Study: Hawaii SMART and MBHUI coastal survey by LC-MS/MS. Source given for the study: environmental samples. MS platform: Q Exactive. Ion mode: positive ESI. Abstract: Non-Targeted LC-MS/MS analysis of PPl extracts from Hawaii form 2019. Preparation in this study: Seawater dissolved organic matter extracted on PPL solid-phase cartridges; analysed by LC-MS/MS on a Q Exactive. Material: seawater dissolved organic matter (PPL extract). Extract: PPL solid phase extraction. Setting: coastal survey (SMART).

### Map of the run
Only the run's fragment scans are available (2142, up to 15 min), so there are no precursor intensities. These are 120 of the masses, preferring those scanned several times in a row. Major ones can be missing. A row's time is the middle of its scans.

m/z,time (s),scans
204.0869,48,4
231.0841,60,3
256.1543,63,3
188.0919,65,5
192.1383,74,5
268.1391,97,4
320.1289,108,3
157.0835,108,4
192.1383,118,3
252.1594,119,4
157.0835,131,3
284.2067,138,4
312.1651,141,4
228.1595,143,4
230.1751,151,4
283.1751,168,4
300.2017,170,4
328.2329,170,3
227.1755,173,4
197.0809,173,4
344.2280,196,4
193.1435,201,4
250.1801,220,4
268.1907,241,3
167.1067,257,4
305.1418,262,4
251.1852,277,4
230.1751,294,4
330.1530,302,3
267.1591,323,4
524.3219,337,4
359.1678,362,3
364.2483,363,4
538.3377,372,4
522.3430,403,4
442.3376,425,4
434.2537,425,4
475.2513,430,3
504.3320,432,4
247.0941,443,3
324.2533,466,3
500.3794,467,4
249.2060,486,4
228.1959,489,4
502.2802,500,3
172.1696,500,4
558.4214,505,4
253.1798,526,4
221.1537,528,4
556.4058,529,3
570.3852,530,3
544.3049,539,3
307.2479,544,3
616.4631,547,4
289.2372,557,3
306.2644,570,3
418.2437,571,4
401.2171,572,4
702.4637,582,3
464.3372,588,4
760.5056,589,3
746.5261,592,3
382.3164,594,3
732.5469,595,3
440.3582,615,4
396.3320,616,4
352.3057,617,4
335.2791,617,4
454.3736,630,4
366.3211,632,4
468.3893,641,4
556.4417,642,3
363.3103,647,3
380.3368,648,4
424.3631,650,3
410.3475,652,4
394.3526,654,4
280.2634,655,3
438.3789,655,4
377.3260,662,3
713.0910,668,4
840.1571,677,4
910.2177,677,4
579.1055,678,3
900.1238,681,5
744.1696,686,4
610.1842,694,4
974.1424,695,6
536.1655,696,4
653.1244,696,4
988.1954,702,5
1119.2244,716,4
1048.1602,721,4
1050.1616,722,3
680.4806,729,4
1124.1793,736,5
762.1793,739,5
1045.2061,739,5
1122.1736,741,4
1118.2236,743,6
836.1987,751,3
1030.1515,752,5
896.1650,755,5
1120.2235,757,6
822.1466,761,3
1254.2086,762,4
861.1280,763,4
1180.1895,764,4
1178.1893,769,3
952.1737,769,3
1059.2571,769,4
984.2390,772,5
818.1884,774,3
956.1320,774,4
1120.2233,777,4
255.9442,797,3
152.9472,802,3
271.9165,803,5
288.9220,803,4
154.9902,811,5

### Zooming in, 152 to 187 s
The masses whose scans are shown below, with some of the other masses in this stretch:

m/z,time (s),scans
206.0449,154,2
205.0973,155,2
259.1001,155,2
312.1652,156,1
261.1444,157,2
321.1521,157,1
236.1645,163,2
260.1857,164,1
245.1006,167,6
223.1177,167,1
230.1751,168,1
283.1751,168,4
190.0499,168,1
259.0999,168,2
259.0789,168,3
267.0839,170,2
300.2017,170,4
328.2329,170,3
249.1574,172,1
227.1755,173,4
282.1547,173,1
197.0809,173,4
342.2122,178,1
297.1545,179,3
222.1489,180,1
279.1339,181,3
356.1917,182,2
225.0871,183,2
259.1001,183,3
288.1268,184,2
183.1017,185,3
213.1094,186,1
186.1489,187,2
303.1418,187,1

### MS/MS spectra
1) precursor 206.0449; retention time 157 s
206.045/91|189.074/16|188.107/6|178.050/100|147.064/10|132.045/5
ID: Likely xanthurenic acid, O=C(O)c1cc(O)c2cccc(O)c2n1 (C10H7NO4, [M+H]+). (p = 0.72).
Peak assignments: m/z 206.045 precursor; m/z 178.050 C9H8NO3+ (CO lost); m/z 132.045 C8H6NO+ (C2H2O3 lost)
Structure candidates for C10H7NO4 [M+H]+, most likely first: xanthurenic acid, O=C(O)c1cc(O)c2cccc(O)c2n1, p=72%; other, p=28%

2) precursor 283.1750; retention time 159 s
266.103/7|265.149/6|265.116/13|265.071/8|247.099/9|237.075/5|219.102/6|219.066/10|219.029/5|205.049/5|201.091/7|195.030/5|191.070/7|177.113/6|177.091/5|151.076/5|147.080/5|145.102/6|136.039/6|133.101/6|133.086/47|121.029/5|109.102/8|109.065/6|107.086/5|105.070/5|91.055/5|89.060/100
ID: Tentative formulas, best first: C12H27O7+, score 0.62. The first would be C12H26O7 as [M+H]+. Assuming C12H27O7+: assigned ions: 177.113 C8H17O4+, 151.076 C9H11O2+, 147.080 C10H11O+, 145.102 C11H13+, 133.101 C10H13+, 133.086 C6H13O3+, 121.029 C7H5O2+, 109.102 C8H13+, 109.065 C7H9O+, 107.086 C8H11+, 105.070 C8H9+, 91.055 C7H7+, 89.060 C4H9O2+. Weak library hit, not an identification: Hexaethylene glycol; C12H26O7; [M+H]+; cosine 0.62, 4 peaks.

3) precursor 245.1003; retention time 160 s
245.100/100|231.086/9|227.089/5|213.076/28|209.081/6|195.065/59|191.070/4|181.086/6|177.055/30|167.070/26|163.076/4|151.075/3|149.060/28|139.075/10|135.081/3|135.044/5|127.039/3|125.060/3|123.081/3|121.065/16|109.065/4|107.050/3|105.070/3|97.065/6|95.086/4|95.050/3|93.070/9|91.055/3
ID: Small ions: 121.065 C8H9O+, 109.065 C7H9O+, 107.050 C7H7O+, 105.070 C8H9+, 95.086 C7H11+, 93.070 C7H9+.

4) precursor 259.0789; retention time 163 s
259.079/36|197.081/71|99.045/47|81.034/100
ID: Best ion formula, uncertain: C9H16NaO7+. Another ion of the same compound would help confirm this. (p = 0.73).
Peak assignments: m/z 259.079 precursor; m/z 99.045 C5H7O2+; m/z 81.034 C5H5O+

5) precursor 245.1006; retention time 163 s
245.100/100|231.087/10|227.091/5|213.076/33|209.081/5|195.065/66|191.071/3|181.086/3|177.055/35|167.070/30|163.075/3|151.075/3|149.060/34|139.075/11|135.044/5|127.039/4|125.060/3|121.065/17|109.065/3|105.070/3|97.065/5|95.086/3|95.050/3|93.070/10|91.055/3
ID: Mass differences fit CH4O to 213.076. Small ions: 127.039 C6H7O3+, 121.065 C8H9O+, 97.065 C6H9O+, 93.070 C7H9+.

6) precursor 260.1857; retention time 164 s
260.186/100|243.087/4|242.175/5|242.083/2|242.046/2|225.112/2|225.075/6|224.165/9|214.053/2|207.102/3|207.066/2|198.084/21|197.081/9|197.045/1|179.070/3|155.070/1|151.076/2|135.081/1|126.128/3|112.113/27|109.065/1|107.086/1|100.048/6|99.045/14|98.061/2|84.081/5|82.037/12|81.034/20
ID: Best ion formula, uncertain: C13H26NO4+. (p = 0.80).
Peak assignments: m/z 260.186 precursor; m/z 242.175 C13H24NO3+ (H2O lost); m/z 224.165 C13H22NO2+ (2 H2O lost); m/z 135.081 C9H11O+; m/z 126.128 C8H16N+; m/z 112.113 C7H14N+; m/z 109.065 C7H9O+; m/z 107.086 C8H11+; m/z 99.045 C5H7O2+; m/z 98.061 C5H8NO+; m/z 84.081 C5H10N+; m/z 81.034 C5H5O+

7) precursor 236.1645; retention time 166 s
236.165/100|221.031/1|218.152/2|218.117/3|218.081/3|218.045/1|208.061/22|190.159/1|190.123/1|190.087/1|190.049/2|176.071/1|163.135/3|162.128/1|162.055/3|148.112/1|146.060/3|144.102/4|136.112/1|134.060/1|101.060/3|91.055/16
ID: The ion is C14H22NO2+.

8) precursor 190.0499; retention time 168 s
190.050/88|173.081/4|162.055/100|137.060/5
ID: Tentatively Kynurenic acid, O=C(O)c1cc(=O)c2ccccc2[nH]1 (C10H7NO3, [M+H]+). (p = 0.63).
Peak assignments: m/z 190.050 precursor; m/z 162.055 C9H8NO2+ (CO lost)
Structure candidates for C10H7NO3 [M+H]+, most likely first: Kynurenic acid, O=C(O)c1cc(=O)c2ccccc2[nH]1, p=63%; 8-hydroxy-2-quinolinecarboxylic acid, O=C(O)c1ccc2cccc(O)c2n1, p=6%; other, p=31%

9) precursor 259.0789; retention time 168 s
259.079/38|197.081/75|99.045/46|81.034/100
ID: Ion C9H16NaO7+, likely [M+Na]+ of C9H16O7; structure open. Another ion of the same compound would help confirm this. (p = 0.75).
Peak assignments: m/z 259.079 precursor; m/z 99.045 C5H7O2+; m/z 81.034 C5H5O+

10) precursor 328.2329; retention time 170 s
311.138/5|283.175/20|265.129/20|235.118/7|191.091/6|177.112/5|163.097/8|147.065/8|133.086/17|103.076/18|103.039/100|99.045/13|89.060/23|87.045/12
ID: Ion C14H34NO7+, likely [M+NH4]+ of C14H30O7; structure open. (p = 0.89).
Peak assignments: m/z 283.175 C12H27O7+ (C2H7N lost); m/z 177.112 C8H17O4+; m/z 163.097 C7H15O4+; m/z 147.065 C6H11O4+; m/z 133.086 C6H13O3+; m/z 103.076 C5H11O2+; m/z 103.039 C4H7O3+; m/z 99.045 C5H7O2+; m/z 89.060 C4H9O2+; m/z 87.045 C4H7O2+

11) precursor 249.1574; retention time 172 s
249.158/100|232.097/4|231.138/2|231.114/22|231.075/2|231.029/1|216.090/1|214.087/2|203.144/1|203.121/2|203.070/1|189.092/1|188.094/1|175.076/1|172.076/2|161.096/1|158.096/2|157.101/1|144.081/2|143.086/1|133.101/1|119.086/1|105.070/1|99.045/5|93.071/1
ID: The ion is C12H22N2NaO2+. Another ion of the same compound would help confirm this.

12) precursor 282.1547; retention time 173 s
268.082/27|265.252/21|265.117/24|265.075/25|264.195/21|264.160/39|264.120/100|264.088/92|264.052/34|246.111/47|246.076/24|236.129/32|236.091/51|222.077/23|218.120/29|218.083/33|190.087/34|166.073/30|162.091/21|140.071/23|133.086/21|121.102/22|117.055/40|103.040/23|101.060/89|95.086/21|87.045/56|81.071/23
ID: Best ion formula, uncertain: C11H24NO7+. This spectrum alone may not be enough to confirm it.

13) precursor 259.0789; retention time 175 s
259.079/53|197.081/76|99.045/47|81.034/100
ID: Best ion formula, uncertain: C9H16NaO7+. Another ion of the same compound would help confirm this. (p = 0.72).
Peak assignments: m/z 259.079 precursor; m/z 99.045 C5H7O2+; m/z 81.034 C5H5O+

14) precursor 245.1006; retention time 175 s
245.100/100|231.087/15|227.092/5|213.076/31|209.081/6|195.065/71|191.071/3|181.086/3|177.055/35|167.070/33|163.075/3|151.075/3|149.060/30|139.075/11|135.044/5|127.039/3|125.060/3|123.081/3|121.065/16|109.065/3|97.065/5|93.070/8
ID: Mass differences fit CH4O to 213.076. Small ions: 121.065 C8H9O+, 97.065 C6H9O+, 93.070 C7H9+.

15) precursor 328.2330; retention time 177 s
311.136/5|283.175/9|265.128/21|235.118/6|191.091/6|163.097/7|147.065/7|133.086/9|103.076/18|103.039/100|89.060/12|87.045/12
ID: Ion C14H34NO7+, likely [M+NH4]+ of C14H30O7; structure open. (p = 0.86).
Peak assignments: m/z 283.175 C12H27O7+ (C2H7N lost); m/z 163.097 C7H15O4+; m/z 147.065 C6H11O4+; m/z 133.086 C6H13O3+; m/z 103.076 C5H11O2+; m/z 103.039 C4H7O3+; m/z 89.060 C4H9O2+; m/z 87.045 C4H7O2+

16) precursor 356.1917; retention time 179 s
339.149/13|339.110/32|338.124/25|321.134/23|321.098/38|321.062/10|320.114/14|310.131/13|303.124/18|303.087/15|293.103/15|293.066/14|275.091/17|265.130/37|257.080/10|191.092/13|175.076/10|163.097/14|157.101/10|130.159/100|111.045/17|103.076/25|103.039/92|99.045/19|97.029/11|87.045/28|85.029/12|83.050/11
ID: Best ion formula, uncertain: C14H30NO9+. (p = 0.82).
Peak assignments: m/z 191.092 C8H15O5+; m/z 175.076 C11H11O2+; m/z 163.097 C7H15O4+; m/z 157.101 C12H13+; m/z 111.045 C6H7O2+; m/z 103.076 C5H11O2+; m/z 103.039 C4H7O3+; m/z 99.045 C5H7O2+; m/z 97.029 C5H5O2+; m/z 87.045 C4H7O2+; m/z 85.029 C4H5O2+; m/z 83.050 C5H7O+

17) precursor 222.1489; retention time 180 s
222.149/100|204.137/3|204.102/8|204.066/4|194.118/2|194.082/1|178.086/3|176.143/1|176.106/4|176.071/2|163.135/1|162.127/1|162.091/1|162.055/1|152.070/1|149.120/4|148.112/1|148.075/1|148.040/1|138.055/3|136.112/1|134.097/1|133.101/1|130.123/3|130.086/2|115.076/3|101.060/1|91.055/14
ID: The ion is C13H20NO2+. This scan alone may not settle the call. (p = 0.97).
Peak assignments: m/z 222.149 precursor; m/z 194.118 C11H16NO2+ (C2H4 lost); m/z 178.086 C10H12NO2+ (C3H8 lost); m/z 176.143 C12H18N+ (CH2O2 lost); m/z 176.106 C11H14NO+ (C2H6O lost); m/z 162.127 C11H16N+ (C2H4O2 lost); m/z 162.091 C10H12NO+ (C3H8O lost); m/z 152.070 C8H10NO2+ (C5H10 lost); m/z 149.120 C10H15N+•; m/z 148.112 C10H14N+ (C3H6O2 lost); m/z 148.075 C9H10NO+ (C4H10O lost); m/z 138.055 C7H8NO2+ (C6H12 lost); m/z 136.112 C9H14N+ (C4H6O2 lost); m/z 134.097 C9H12N+ (C4H8O2 lost); m/z 133.101 C10H13+ (C3H7NO2 lost); m/z 130.123 C7H16NO+ (C6H4O lost); m/z 130.086 C6H12NO2+ (C7H8 lost); m/z 115.076 C6H11O2+; m/z 101.060 C5H9O2+; m/z 91.055 C7H7+

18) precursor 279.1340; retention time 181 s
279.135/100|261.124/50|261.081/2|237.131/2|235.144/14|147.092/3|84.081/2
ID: Best ion formula, uncertain: C14H19N2O4+. (p = 0.84).
Peak assignments: m/z 279.135 precursor; m/z 261.124 C14H17N2O3+ (H2O lost); m/z 235.144 C13H19N2O2+ (CO2 lost); m/z 147.092 C9H11N2+; m/z 84.081 C5H10N+

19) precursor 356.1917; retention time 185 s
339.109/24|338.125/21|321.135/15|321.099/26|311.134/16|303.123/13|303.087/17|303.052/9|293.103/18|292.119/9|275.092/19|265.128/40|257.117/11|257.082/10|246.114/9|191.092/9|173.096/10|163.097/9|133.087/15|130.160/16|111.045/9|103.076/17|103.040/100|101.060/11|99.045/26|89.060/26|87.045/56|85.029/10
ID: Ion C14H30NO9+, likely [M+NH4]+ of C14H26O9; structure open. (p = 0.76).
Peak assignments: m/z 311.134 C12H23O9+ (C2H7N lost); m/z 265.128 C11H21O7+ (C3H9NO2 lost); m/z 191.092 C8H15O5+; m/z 173.096 C12H13O+; m/z 163.097 C7H15O4+; m/z 133.087 C6H13O3+; m/z 111.045 C6H7O2+; m/z 103.076 C5H11O2+; m/z 103.040 C4H7O3+; m/z 101.060 C5H9O2+; m/z 99.045 C5H7O2+; m/z 89.060 C4H9O2+; m/z 87.045 C4H7O2+; m/z 85.029 C4H5O2+
Structure candidates for C14H26O9 [M+NH4]+, most likely first: CCOC(=O)COCCOCCOCCOCCOCC(=O)O, p=21%; other, p=79%

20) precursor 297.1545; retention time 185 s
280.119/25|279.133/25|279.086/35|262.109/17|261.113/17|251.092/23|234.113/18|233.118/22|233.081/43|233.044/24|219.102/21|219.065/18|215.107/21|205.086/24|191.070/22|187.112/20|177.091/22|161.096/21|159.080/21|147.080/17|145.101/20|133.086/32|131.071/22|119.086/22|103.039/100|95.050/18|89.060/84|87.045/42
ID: Best ion formula, uncertain: C12H25O8+. (p = 0.70).
Peak assignments: m/z 177.091 C11H13O2+; m/z 161.096 C11H13O+; m/z 159.080 C11H11O+; m/z 147.080 C10H11O+; m/z 145.101 C11H13+; m/z 133.086 C6H13O3+; m/z 131.071 C6H11O3+; m/z 119.086 C9H11+; m/z 103.039 C4H7O3+; m/z 95.050 C6H7O+; m/z 89.060 C4H9O2+; m/z 87.045 C4H7O2+

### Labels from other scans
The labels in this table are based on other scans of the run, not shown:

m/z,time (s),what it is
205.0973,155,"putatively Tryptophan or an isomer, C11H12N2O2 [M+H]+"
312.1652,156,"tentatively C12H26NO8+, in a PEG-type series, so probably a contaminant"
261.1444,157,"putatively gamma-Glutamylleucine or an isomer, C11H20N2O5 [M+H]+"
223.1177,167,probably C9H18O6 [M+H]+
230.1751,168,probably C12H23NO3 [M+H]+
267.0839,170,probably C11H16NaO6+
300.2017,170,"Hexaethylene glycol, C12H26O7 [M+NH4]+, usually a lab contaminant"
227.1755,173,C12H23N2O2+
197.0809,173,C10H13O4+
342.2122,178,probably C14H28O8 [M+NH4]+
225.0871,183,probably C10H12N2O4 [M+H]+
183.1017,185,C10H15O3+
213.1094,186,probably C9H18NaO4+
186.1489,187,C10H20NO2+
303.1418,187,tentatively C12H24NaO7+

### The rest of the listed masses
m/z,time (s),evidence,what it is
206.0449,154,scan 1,"likely xanthurenic acid, C10H7NO4 [M+H]+"
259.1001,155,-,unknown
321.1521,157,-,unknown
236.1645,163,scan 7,probably C14H22NO2+
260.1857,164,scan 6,tentatively C13H26NO4+
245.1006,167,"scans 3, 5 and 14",unknown
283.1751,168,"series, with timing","probably [M+H]+ of the molecule that gives 300.2017 (Hexaethylene glycol), usually a lab contaminant"
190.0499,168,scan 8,"tentatively Kynurenic acid, C10H7NO3 [M+H]+"
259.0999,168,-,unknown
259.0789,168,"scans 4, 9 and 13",probably C9H16O7 [M+Na]+
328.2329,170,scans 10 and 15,probably C14H30O7 [M+NH4]+
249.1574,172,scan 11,probably C12H22N2NaO2+
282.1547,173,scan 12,tentatively C11H24NO7+
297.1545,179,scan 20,tentatively C12H25O8+
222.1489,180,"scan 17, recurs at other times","probably C13H20NO2+ (perhaps background, or a peak's tail)"
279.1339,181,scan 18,tentatively C14H19N2O4+
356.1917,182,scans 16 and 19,"probably C14H26O9 [M+NH4]+, in a PEG-type series, so probably a contaminant"
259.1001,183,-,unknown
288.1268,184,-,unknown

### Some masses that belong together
- At 170 s, 2 masses probably come from one molecule, Hexaethylene glycol (C12H26O7), usually a lab contaminant: 300.2017 [M+NH4]+ and 283.1751 [M+H]+.